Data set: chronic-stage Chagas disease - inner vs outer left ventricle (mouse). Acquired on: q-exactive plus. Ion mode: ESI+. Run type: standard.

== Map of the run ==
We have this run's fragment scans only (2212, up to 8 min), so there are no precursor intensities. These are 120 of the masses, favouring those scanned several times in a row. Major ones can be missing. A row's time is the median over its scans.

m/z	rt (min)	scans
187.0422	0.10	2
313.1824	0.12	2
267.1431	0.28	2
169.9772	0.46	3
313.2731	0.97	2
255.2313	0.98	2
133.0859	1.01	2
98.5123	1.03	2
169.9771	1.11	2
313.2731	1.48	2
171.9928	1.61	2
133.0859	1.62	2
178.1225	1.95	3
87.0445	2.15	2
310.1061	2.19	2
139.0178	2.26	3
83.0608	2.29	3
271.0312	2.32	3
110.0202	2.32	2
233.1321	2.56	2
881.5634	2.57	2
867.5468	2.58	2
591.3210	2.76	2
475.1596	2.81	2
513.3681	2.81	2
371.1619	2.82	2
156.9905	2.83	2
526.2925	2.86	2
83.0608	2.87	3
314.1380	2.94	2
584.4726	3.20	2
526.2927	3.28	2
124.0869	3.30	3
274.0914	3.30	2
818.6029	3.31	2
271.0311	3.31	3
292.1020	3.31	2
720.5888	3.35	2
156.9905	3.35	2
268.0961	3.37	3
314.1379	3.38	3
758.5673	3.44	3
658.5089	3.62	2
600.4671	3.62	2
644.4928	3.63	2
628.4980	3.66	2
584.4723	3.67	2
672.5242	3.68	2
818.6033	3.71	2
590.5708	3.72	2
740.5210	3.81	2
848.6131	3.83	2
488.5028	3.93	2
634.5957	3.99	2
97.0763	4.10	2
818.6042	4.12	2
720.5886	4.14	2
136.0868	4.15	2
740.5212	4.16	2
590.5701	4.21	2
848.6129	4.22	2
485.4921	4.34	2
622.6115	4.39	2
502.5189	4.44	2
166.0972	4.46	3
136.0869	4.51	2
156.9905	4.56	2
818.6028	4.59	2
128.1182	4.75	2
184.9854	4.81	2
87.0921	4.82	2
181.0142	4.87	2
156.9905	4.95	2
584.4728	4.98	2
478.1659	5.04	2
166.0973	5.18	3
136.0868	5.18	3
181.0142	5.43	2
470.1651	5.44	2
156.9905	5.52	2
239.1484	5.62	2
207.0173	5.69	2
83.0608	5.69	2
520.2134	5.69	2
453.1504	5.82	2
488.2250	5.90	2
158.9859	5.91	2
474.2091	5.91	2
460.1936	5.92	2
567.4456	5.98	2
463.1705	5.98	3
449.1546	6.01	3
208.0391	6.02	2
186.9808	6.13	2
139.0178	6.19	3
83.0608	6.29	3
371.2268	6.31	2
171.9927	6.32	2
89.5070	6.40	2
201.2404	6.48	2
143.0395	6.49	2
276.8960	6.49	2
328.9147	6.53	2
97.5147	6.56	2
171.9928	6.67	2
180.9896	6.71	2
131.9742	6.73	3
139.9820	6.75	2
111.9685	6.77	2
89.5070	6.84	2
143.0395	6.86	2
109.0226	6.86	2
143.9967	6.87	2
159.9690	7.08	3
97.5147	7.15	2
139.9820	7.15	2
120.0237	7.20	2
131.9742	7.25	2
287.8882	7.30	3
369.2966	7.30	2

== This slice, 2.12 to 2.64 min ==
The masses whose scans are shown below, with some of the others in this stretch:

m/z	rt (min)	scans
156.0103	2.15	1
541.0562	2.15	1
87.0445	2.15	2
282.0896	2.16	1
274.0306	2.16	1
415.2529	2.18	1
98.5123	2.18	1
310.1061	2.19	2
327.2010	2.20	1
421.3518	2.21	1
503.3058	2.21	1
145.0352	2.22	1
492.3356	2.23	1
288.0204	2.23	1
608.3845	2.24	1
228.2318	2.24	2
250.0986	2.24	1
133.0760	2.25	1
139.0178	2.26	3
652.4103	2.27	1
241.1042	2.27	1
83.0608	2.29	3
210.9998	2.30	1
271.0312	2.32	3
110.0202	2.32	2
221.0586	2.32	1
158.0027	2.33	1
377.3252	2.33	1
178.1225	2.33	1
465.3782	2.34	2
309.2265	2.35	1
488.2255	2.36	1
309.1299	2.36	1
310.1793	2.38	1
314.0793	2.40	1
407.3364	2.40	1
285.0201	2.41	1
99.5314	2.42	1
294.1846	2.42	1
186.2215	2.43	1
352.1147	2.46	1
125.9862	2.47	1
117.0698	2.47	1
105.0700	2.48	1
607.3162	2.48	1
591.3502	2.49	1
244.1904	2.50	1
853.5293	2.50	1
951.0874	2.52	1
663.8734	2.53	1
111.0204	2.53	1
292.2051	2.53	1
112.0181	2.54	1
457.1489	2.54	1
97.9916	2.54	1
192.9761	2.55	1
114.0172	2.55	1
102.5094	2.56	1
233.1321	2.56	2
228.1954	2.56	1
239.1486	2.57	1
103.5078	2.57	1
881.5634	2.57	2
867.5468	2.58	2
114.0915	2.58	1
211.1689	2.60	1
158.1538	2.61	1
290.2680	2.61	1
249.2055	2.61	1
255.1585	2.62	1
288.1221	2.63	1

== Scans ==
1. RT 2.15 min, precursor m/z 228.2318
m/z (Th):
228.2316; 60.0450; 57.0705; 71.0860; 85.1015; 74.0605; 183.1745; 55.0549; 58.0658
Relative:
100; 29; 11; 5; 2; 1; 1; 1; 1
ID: Ion C14H30NO+, likely [M+H]+ of C14H29NO; structure open. Estimated probability 0.93.
Peak assignments:
  57.0705 = C4H9+ loss of C10H21NO
  60.0450 = C2H6NO+ loss of C12H24
  71.0860 = C5H11+ loss of C9H19NO
  85.1015 = C6H13+ loss of C8H17NO
  228.2316 = precursor
Structure candidates for C14H29NO [M+H]+, most likely first:
  N-dodecylacetamide, CCCCCCCCCCCCNC(C)=O, p=0.32
  not listed, p=0.68

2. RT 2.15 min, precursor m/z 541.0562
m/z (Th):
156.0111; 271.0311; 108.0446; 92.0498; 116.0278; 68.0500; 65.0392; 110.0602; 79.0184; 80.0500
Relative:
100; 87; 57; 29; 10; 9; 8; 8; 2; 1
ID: The ion at 271.0311 would be the monomer if this is a proton-bound dimer. Small ions: 110.0602 C6H8NO+, 108.0446 C6H6NO+, 92.0498 C6H6N+, 68.0500 C4H6N+, 65.0392 C5H5+.

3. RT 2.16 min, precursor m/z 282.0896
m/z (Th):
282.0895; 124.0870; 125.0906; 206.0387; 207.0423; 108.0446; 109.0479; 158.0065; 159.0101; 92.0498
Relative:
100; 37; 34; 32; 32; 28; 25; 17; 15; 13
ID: Small ions: 124.0870 C6H10N3+, 108.0446 C6H6NO+, 92.0498 C6H6N+.

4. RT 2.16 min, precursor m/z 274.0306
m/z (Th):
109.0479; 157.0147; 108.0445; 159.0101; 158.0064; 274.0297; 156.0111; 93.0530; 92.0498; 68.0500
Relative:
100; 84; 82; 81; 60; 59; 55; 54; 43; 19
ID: Formula candidates: C9H12N3O3S2+ 0.58. The first would be C9H11N3O3S2 as [M+H]+. If C9H12N3O3S2+: fragment formulas: 157.0147 C7H9S2+, 156.0111 C6H6NO2S+, 108.0445 C6H6NO+, 92.0498 C6H6N+, 68.0500 C4H6N+. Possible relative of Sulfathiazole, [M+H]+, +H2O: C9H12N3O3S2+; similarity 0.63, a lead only.

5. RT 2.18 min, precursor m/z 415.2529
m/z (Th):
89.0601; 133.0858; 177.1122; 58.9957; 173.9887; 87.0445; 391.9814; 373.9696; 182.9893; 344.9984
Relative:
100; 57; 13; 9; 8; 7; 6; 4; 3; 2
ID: Tentatively Nonaethylene glycol, OCCOCCOCCOCCOCCOCCOCCOCCOCCO (C18H38O10, [M+H]+). Estimated probability 0.61. Likely class: Organooxygen compounds.
Peak assignments:
  87.0445 = C4H7O2+
  89.0601 = C4H9O2+
  133.0858 = C6H13O3+
  177.1122 = C8H17O4+
Structure candidates for C18H38O10 [M+H]+, most likely first:
  Nonaethylene glycol, OCCOCCOCCOCCOCCOCCOCCOCCOCCO, p=0.61
  not listed, p=0.39

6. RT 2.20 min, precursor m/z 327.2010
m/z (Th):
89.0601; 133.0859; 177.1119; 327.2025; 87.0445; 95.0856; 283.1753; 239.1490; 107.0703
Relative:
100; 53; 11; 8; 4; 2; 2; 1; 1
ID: Ion formula C14H31O8+; adduct and structure open. Estimated probability 1.00. Likely class: Organooxygen compounds. Possibly formed in the source.
Peak assignments:
  89.0601 = C4H9O2+
  133.0859 = C6H13O3+ loss of C8H18O5
  177.1119 = C8H17O4+ loss of C6H14O4
  327.2025 = precursor

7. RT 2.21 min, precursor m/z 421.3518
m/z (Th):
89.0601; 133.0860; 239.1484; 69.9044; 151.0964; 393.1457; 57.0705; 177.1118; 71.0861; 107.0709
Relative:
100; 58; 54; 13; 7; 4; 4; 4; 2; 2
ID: Ion C23H49O6+, likely [M+H]+ of C23H48O6; structure open. Estimated probability 0.98. Likely class: Organooxygen compounds.
Peak assignments:
  57.0705 = C4H9+
  151.0964 = C6H15O4+
  239.1484 = C10H23O6+ loss of C13H26
Structure candidates for C23H48O6 [M+H]+, most likely first:
  2-[2-[2-[2-(2-tridecoxyethoxy)ethoxy]ethoxy]ethoxy]ethanol, CCCCCCCCCCCCCOCCOCCOCCOCCOCCO, p=0.16
  CCCCCCCCCCCC(C)OCCOCCOCCOCCOCCO (in silico), p=0.08
  not listed, p=0.76

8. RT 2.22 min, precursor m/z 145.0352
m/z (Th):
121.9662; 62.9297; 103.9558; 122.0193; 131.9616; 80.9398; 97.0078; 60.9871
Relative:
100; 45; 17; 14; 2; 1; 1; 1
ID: Reads as inorganic or metal-containing ion. This scan alone may not settle the call. Estimated probability 0.77.

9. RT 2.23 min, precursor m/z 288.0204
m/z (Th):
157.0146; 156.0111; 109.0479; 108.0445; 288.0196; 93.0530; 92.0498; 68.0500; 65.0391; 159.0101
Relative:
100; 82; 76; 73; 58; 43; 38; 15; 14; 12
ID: Ion C10H11ClN3O3S+, likely [M+H]+ of C10H10ClN3O3S; structure open. Estimated probability 0.91.
Peak assignments:
  65.0391 = C5H5+
  68.0500 = C4H6N+
  92.0498 = C6H6N+ loss of C4H5ClN2O3S
  108.0445 = C6H6NO+ loss of C4H5ClN2O2S
  156.0111 = C6H6NO2S+ loss of C4H5ClN2O
  159.0101 = C4H5N3O2S+•
  288.0196 = precursor
Structure candidates for C10H10ClN3O3S [M+H]+, most likely first:
  Cc1onc(NS(=O)(=O)c2ccc(N)cc2)c1Cl, p=0.51
  not listed, p=0.49

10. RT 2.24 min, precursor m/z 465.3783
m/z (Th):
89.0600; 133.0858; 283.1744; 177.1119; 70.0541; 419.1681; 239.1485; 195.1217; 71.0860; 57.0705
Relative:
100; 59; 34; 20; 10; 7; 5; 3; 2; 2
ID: Ion C25H53O7+, likely [M+H]+ of C25H52O7; structure open. Estimated probability 0.98. Likely class: Organooxygen compounds.
Peak assignments:
  239.1485 = C10H23O6+
  283.1744 = C12H27O7+ loss of C13H26
Structure candidates for C25H52O7 [M+H]+, most likely first:
  CCCCCCCCCCCCCOCCOCCOCCOCCOCCOCCO, p=0.18
  CCCCCCCCCCCC(C)OCCOCCOCCOCCOCCOCCO (in silico), p=0.09
  not listed, p=0.73

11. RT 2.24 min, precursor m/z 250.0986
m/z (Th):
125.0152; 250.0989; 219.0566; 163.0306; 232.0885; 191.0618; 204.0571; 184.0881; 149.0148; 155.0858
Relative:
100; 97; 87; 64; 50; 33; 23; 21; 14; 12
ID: Ion C14H17ClNO+, likely [M+H]+ of C14H16ClNO; structure open. Estimated probability 0.90.
Peak assignments:
  125.0152 = C7H6Cl+ loss of C7H11NO
  149.0148 = C9H6Cl+ loss of C5H11NO
  155.0858 = C12H11+ loss of C2H6ClNO
  163.0306 = C10H8Cl+ loss of C4H9NO
  184.0881 = C10H15ClN+ loss of C4H2O
  191.0618 = C12H12Cl+ loss of C2H5NO
  204.0571 = C12H11ClN+ loss of C2H6O
  219.0566 = C13H12ClO+ loss of CH5N
  232.0885 = C14H15ClN+ loss of H2O
  250.0989 = precursor

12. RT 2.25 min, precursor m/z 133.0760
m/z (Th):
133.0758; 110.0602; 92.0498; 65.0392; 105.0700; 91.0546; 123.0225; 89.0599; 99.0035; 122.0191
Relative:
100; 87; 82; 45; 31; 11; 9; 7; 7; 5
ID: Best ion formula, uncertain: C8H9N2+. Estimated probability 0.81.
Peak assignments:
  65.0392 = C5H5+ loss of C3H4N2
  91.0546 = C7H7+ loss of CH2N2
  92.0498 = C6H6N+ loss of C2H3N
  133.0758 = precursor
Structure candidates for C8H10N2O [M+H-H2O]+, most likely first:
  3-Aminoacetanilide, CC(=O)Nc1cccc(N)c1, p=0.13
  4`-Aminoacetanilide, CC(=O)Nc1ccc(N)cc1, p=0.06
  not listed, p=0.81

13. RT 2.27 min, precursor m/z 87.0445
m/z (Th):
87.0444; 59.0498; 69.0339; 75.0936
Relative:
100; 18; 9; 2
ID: Ion formula C4H7O2+; adduct and structure open. Estimated probability 0.92.
Peak assignments:
  59.0498 = C3H7O+ loss of CO
  69.0339 = C4H5O+ loss of H2O
  87.0444 = precursor
Structure candidates for C4H6O2 [M+H]+, most likely first:
  1,4-Butynediol, OCC#CCO, p=0.14
  CC(O)=CC=O, p=0.06
  3,3-dimethyloxiran-2-one, CC1(C)OC1=O, p=0.05
  not listed, p=0.75

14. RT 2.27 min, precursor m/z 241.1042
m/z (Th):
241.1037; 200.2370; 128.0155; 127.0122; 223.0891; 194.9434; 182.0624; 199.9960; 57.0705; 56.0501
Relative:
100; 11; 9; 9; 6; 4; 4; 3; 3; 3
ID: Best ion formula, uncertain: C10H18NaO5+. Another ion of the same compound would help confirm this.

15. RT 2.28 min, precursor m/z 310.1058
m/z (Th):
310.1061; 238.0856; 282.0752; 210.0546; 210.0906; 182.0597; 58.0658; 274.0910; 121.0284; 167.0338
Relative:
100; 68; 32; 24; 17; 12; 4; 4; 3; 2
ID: Best ion formula, uncertain: C18H16NO4+. Estimated probability 0.58.
Peak assignments:
  58.0658 = C3H8N+
  121.0284 = C7H5O2+ loss of C11H11NO2
  182.0597 = C12H8NO+ loss of C6H8O3
  210.0546 = C13H8NO2+ loss of C5H8O2
  210.0906 = C14H12NO+ loss of C4H4O3
  238.0856 = C15H12NO2+ loss of C3H4O2
  310.1061 = precursor

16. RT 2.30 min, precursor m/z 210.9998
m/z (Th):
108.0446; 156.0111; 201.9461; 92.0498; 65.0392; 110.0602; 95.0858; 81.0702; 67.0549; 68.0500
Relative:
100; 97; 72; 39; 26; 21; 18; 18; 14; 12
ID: No confident match or formula.

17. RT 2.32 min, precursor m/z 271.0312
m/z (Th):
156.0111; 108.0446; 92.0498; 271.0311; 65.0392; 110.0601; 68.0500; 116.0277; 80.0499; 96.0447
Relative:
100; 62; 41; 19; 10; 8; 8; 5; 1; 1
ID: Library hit: sulfamethizole; C9H10N4O2S2; [M+H]+; Cc1nnc(NS(=O)(=O)c2ccc(N)cc2)s1. Class: Benzene and substituted derivatives.
Peak assignments:
  65.0392 = C5H5+
  68.0500 = C4H6N+
  92.0498 = C6H6N+ (*c1ccc(N)cc1)
  108.0446 = C6H6NO+ loss of C3H5N3OS2
  110.0601 = C6H8NO+ loss of C3H3N3OS2
  116.0277 = C3H6N3S+ loss of C6H5NO2S
  156.0111 = C6H6NO2S+ (*S(=O)(=O)c1ccc(N)cc1)
  271.0311 = precursor

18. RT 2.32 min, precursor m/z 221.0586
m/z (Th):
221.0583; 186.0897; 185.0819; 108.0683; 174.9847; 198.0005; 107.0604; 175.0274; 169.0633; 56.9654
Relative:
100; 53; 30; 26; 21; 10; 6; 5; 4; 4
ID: Ion C10H10ClN4+, likely [M+H]+ of C10H9ClN4; structure open. This scan alone may not settle the call. Estimated probability 0.91.
Peak assignments:
  107.0604 = C6H7N2+ loss of C4H3ClN2
  108.0683 = C6H8N2+•
  185.0819 = C10H9N4+ loss of HCl
  186.0897 = C10H10N4+•
  221.0583 = precursor
Structure candidates for C10H9ClN4 [M+H]+, most likely first:
  4-N-(6-chloropyridazin-3-yl)benzene-1,4-diamine, Nc1ccc(Nc2ccc(Cl)nn2)cc1, p=0.26
  4-N-(5-chloropyrimidin-2-yl)benzene-1,4-diamine, Nc1ccc(Nc2ncc(Cl)cn2)cc1, p=0.04
  Nc1ccc(Nc2nccc(Cl)n2)cc1 (in silico), p=0.03
  not listed, p=0.67

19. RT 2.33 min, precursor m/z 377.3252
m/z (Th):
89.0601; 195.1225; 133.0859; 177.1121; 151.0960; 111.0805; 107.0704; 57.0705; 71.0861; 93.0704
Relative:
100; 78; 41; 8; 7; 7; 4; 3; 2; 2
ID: Tentatively 2-[2-[2-(2-tridecoxyethoxy)ethoxy]ethoxy]ethanol, CCCCCCCCCCCCCOCCOCCOCCOCCO or a related isomer (C21H44O5, [M+H]+). Estimated probability 0.51. Likely class: Organooxygen compounds.
Peak assignments:
  107.0704 = C4H11O3+
  111.0805 = C7H11O+
  151.0960 = C6H15O4+
  195.1225 = C8H19O5+ loss of C13H26
Structure candidates for C21H44O5 [M+H]+, most likely first:
  2-[2-[2-(2-tridecoxyethoxy)ethoxy]ethoxy]ethanol, CCCCCCCCCCCCCOCCOCCOCCOCCO, p=0.36
  not listed, p=0.64

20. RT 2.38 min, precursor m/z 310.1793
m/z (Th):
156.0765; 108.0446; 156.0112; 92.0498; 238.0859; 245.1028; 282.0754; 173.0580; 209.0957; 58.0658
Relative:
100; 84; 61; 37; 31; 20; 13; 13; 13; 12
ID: Best ion formula, uncertain: C20H24NO2+. Another ion of the same compound would help confirm this.

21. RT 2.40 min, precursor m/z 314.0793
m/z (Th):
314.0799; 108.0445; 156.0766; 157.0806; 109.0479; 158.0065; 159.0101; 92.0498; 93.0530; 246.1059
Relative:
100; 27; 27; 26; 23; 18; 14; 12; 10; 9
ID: Small ions: 156.0766 C6H10N3O2+, 108.0445 C6H6NO+, 92.0498 C6H6N+.

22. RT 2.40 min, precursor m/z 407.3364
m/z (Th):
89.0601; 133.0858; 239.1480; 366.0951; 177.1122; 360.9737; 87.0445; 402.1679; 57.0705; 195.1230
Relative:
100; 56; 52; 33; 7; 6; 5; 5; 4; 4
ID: Small ions: 133.0858 C6H13O3+, 89.0601 C4H9O2+. Commonly read as 133.0858 (polyethylene glycol unit), 89.0601 (polyethylene glycol unit), though other structures fit.

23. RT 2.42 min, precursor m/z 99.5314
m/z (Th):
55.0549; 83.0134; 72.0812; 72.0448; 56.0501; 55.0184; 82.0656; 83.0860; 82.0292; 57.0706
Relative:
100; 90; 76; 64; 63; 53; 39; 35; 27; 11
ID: No confident match or formula.

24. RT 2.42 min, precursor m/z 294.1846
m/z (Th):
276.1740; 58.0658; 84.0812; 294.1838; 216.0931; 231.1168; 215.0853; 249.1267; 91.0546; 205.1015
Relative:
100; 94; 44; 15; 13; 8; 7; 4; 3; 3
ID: Tentatively E-10-Hydroxyamitriptyline, CN(C)CCC=C1c2ccccc2CC(O)c2ccccc21 (C20H23NO, [M+H]+). Estimated probability 0.69.
Peak assignments:
  58.0658 = C3H8N+
  84.0812 = C5H10N+
  216.0931 = C17H12+•
  231.1168 = C18H15+
  249.1267 = C18H17O+ loss of C2H7N
  276.1740 = C20H22N+ loss of H2O
  294.1838 = precursor
Structure candidates for C20H23NO [M+H]+, most likely first:
  E-10-Hydroxyamitriptyline, CN(C)CCC=C1c2ccccc2CC(O)c2ccccc21, p=0.69
  CN(C)CCCC1(O)c2ccccc2C=Cc2ccccc21, p=0.07
  not listed, p=0.24

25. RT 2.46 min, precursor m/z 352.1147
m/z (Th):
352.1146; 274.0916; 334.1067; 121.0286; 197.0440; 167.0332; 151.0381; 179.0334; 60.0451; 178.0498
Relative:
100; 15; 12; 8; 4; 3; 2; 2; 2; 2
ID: Small ions: 60.0451 C2H6NO+.

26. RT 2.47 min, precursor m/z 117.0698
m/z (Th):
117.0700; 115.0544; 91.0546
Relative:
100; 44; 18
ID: Ion formula C9H9+; adduct and structure open.

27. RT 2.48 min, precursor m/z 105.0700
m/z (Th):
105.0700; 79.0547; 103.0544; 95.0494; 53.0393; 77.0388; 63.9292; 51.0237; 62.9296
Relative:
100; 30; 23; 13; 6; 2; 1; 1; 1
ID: Ion formula C8H9+; adduct and structure open. Possibly formed in the source.

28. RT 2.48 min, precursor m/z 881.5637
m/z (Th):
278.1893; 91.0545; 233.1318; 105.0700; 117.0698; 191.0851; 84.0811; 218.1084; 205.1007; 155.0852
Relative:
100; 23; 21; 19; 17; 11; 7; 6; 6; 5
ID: Small ions: 155.0852 C12H11+, 117.0698 C9H9+, 105.0700 C8H9+, 91.0545 C7H7+, 84.0811 C5H10N+. Commonly read as 91.0545 (benzyl or tropylium), though other structures fit.

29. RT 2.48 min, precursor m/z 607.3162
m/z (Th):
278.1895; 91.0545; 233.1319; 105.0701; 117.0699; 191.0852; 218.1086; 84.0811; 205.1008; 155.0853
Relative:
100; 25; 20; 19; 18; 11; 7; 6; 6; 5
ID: Small ions: 155.0853 C12H11+, 117.0699 C9H9+, 105.0701 C8H9+, 91.0545 C7H7+, 84.0811 C5H10N+. Commonly read as 91.0545 (benzyl or tropylium), though other structures fit.

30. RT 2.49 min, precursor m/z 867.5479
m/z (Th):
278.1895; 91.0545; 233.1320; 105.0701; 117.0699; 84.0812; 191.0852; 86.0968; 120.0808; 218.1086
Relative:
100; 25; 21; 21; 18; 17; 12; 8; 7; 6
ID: Small ions: 120.0808 C8H10N+, 117.0699 C9H9+, 105.0701 C8H9+, 91.0545 C7H7+, 86.0968 C5H12N+, 84.0812 C5H10N+. Commonly read as 91.0545 (benzyl or tropylium), 84.0812 (lysine or pipecolate immonium), though other structures fit.

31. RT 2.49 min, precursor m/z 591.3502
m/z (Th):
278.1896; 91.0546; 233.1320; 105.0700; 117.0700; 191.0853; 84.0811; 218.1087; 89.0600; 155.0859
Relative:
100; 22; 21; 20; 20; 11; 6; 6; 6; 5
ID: Small ions: 155.0859 C12H11+, 117.0700 C9H9+, 105.0700 C8H9+, 91.0546 C7H7+, 89.0600 C4H9O2+, 84.0811 C5H10N+. Commonly read as 91.0546 (benzyl or tropylium), though other structures fit.

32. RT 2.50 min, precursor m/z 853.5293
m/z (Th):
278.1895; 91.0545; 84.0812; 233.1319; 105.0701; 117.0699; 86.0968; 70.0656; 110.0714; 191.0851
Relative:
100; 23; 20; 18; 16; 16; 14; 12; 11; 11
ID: Small ions: 117.0699 C9H9+, 110.0714 C5H8N3+, 105.0701 C8H9+, 91.0545 C7H7+, 86.0968 C5H12N+, 84.0812 C5H10N+, 70.0656 C4H8N+. Commonly read as 91.0545 (benzyl or tropylium), 84.0812 (lysine or pipecolate immonium), though other structures fit.

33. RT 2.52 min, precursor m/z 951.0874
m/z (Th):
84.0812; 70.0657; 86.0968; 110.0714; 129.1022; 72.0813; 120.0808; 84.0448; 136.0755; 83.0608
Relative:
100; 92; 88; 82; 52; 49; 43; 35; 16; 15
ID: Small ions: 129.1022 C6H13N2O+, 120.0808 C8H10N+, 110.0714 C5H8N3+, 86.0968 C5H12N+, 84.0812 C5H10N+, 84.0448 C4H6NO+, 83.0608 C4H7N2+, 72.0813 C4H10N+, 70.0657 C4H8N+. Commonly read as 120.0808 (phenylalanine immonium), 110.0714 (histidine immonium), 84.0812 (lysine or pipecolate immonium), though other structures fit.

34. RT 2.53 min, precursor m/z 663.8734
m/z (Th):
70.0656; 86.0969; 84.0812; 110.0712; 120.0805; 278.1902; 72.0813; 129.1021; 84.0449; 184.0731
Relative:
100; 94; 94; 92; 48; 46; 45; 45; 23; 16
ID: Small ions: 129.1021 C6H13N2O+, 120.0805 C8H10N+, 110.0712 C5H8N3+, 86.0969 C5H12N+, 84.0812 C5H10N+, 84.0449 C4H6NO+, 72.0813 C4H10N+, 70.0656 C4H8N+. Commonly read as 120.0805 (phenylalanine immonium), 110.0712 (histidine immonium), 84.0812 (lysine or pipecolate immonium), though other structures fit.

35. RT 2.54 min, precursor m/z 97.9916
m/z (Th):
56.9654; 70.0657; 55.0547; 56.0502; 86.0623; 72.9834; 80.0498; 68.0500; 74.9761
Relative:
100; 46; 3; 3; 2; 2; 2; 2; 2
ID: Reads as inorganic or metal-containing ion. Estimated probability 0.80.

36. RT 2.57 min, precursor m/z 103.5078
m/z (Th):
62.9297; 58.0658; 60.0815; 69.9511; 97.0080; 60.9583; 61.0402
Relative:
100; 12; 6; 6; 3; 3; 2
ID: Unassigned.

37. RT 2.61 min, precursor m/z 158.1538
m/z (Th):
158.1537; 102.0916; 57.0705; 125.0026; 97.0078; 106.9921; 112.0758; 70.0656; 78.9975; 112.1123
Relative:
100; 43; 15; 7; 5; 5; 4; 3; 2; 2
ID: Ion C9H20NO+, likely [M+H]+ of C9H19NO; structure open. This scan alone may not settle the call. Estimated probability 0.91.
Peak assignments:
  57.0705 = C4H9+ loss of C5H11NO
  70.0656 = C4H8N+ loss of C5H12O
  102.0916 = C5H12NO+ loss of C4H8
  158.1537 = precursor

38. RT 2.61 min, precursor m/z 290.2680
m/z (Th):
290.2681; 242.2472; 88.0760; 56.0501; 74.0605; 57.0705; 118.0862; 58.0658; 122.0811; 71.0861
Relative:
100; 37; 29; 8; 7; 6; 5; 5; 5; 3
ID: Ion C16H36NO3+, likely [M+H]+ of C16H35NO3; structure open. Estimated probability 0.89. Likely class: Organonitrogen compounds.
Peak assignments:
  56.0501 = C3H6N+
  57.0705 = C4H9+
  58.0658 = C3H8N+
  71.0861 = C5H11+
  74.0605 = C3H8NO+
  88.0760 = C4H10NO+
  118.0862 = C5H12NO2+ loss of C11H24O
  122.0811 = C4H12NO3+ loss of C12H24
  242.2472 = C15H32NO+ loss of CH4O2
  290.2681 = precursor
Structure candidates for C16H35NO3 [M+H]+, most likely first:
  N,N-bis(2-hydroxyethyl)dodecan-1-amine oxide, CCCCCCCCCCCC[N+]([O-])(CCO)CCO, p=0.49
  not listed, p=0.51

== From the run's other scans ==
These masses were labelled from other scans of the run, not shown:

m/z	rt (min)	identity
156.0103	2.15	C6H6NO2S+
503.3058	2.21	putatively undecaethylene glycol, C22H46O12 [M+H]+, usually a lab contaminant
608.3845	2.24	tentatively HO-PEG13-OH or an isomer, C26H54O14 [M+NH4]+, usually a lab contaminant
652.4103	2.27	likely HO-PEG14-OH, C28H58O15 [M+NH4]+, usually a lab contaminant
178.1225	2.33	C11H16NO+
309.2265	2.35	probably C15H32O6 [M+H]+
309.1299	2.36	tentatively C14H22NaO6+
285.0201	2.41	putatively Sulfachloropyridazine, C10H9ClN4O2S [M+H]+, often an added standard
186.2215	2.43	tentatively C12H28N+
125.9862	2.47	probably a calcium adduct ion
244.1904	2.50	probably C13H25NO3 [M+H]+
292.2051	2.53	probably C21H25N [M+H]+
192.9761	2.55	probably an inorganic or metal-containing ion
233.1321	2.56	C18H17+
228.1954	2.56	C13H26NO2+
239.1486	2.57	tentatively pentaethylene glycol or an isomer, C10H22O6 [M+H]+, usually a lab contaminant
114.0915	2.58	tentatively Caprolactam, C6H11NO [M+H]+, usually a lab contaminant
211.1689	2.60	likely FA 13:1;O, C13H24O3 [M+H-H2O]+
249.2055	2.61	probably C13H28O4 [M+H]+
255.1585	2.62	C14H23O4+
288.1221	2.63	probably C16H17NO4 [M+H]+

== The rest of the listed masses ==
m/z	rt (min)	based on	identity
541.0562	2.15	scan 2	unknown
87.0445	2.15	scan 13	C4H7O2+
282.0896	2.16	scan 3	unknown
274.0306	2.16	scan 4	unknown
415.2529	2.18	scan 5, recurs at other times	tentatively Nonaethylene glycol, C18H38O10 [M+H]+, usually a lab contaminant (perhaps background, or a peak's tail)
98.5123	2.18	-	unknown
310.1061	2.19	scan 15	tentatively C18H16NO4+
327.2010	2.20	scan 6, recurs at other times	C14H31O8+ (perhaps background, or a peak's tail)
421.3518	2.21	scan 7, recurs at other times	probably C23H48O6 [M+H]+ (perhaps background, or a peak's tail)
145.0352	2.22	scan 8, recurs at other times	probably an inorganic or metal-containing ion (perhaps background, or a peak's tail)
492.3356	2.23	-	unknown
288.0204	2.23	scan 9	probably C10H10ClN3O3S [M+H]+
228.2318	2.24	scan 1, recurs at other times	probably C14H29NO [M+H]+ (perhaps background, or a peak's tail)
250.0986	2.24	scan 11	probably C14H16ClNO [M+H]+
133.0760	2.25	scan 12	tentatively C8H9N2+
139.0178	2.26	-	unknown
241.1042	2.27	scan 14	tentatively C10H18NaO5+
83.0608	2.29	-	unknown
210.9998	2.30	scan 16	unknown
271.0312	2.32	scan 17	putatively sulfamethizole, C9H10N4O2S2 [M+H]+, often an added standard
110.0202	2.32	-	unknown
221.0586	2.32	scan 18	probably C10H9ClN4 [M+H]+
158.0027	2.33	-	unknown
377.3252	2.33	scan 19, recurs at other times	tentatively 2-[2-[2-(2-tridecoxyethoxy)ethoxy]ethoxy]ethanol or an isomer, C21H44O5 [M+H]+, usually a lab contaminant (perhaps background, or a peak's tail)
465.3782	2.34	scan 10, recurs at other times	probably C25H52O7 [M+H]+ (perhaps background, or a peak's tail)
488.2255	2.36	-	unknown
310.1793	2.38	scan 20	tentatively C20H24NO2+
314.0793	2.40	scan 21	unknown
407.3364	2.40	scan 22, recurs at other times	unknown (perhaps background, or a peak's tail)
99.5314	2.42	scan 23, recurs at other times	unknown (perhaps background, or a peak's tail)
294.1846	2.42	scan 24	tentatively E-10-Hydroxyamitriptyline, C20H23NO [M+H]+
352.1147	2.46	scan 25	unknown
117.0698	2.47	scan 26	probably C9H9+
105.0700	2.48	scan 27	probably C8H9+
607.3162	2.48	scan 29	unknown
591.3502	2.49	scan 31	unknown
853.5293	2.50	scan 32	unknown
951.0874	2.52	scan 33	unknown
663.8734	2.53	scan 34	unknown
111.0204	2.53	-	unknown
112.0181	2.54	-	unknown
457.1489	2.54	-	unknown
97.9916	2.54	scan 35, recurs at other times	probably an inorganic or metal-containing ion (perhaps background, or a peak's tail)
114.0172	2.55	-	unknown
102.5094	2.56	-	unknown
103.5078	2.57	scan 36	unknown
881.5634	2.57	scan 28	unknown
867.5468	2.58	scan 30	unknown
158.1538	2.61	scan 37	probably C9H19NO [M+H]+
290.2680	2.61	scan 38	probably C16H35NO3 [M+H]+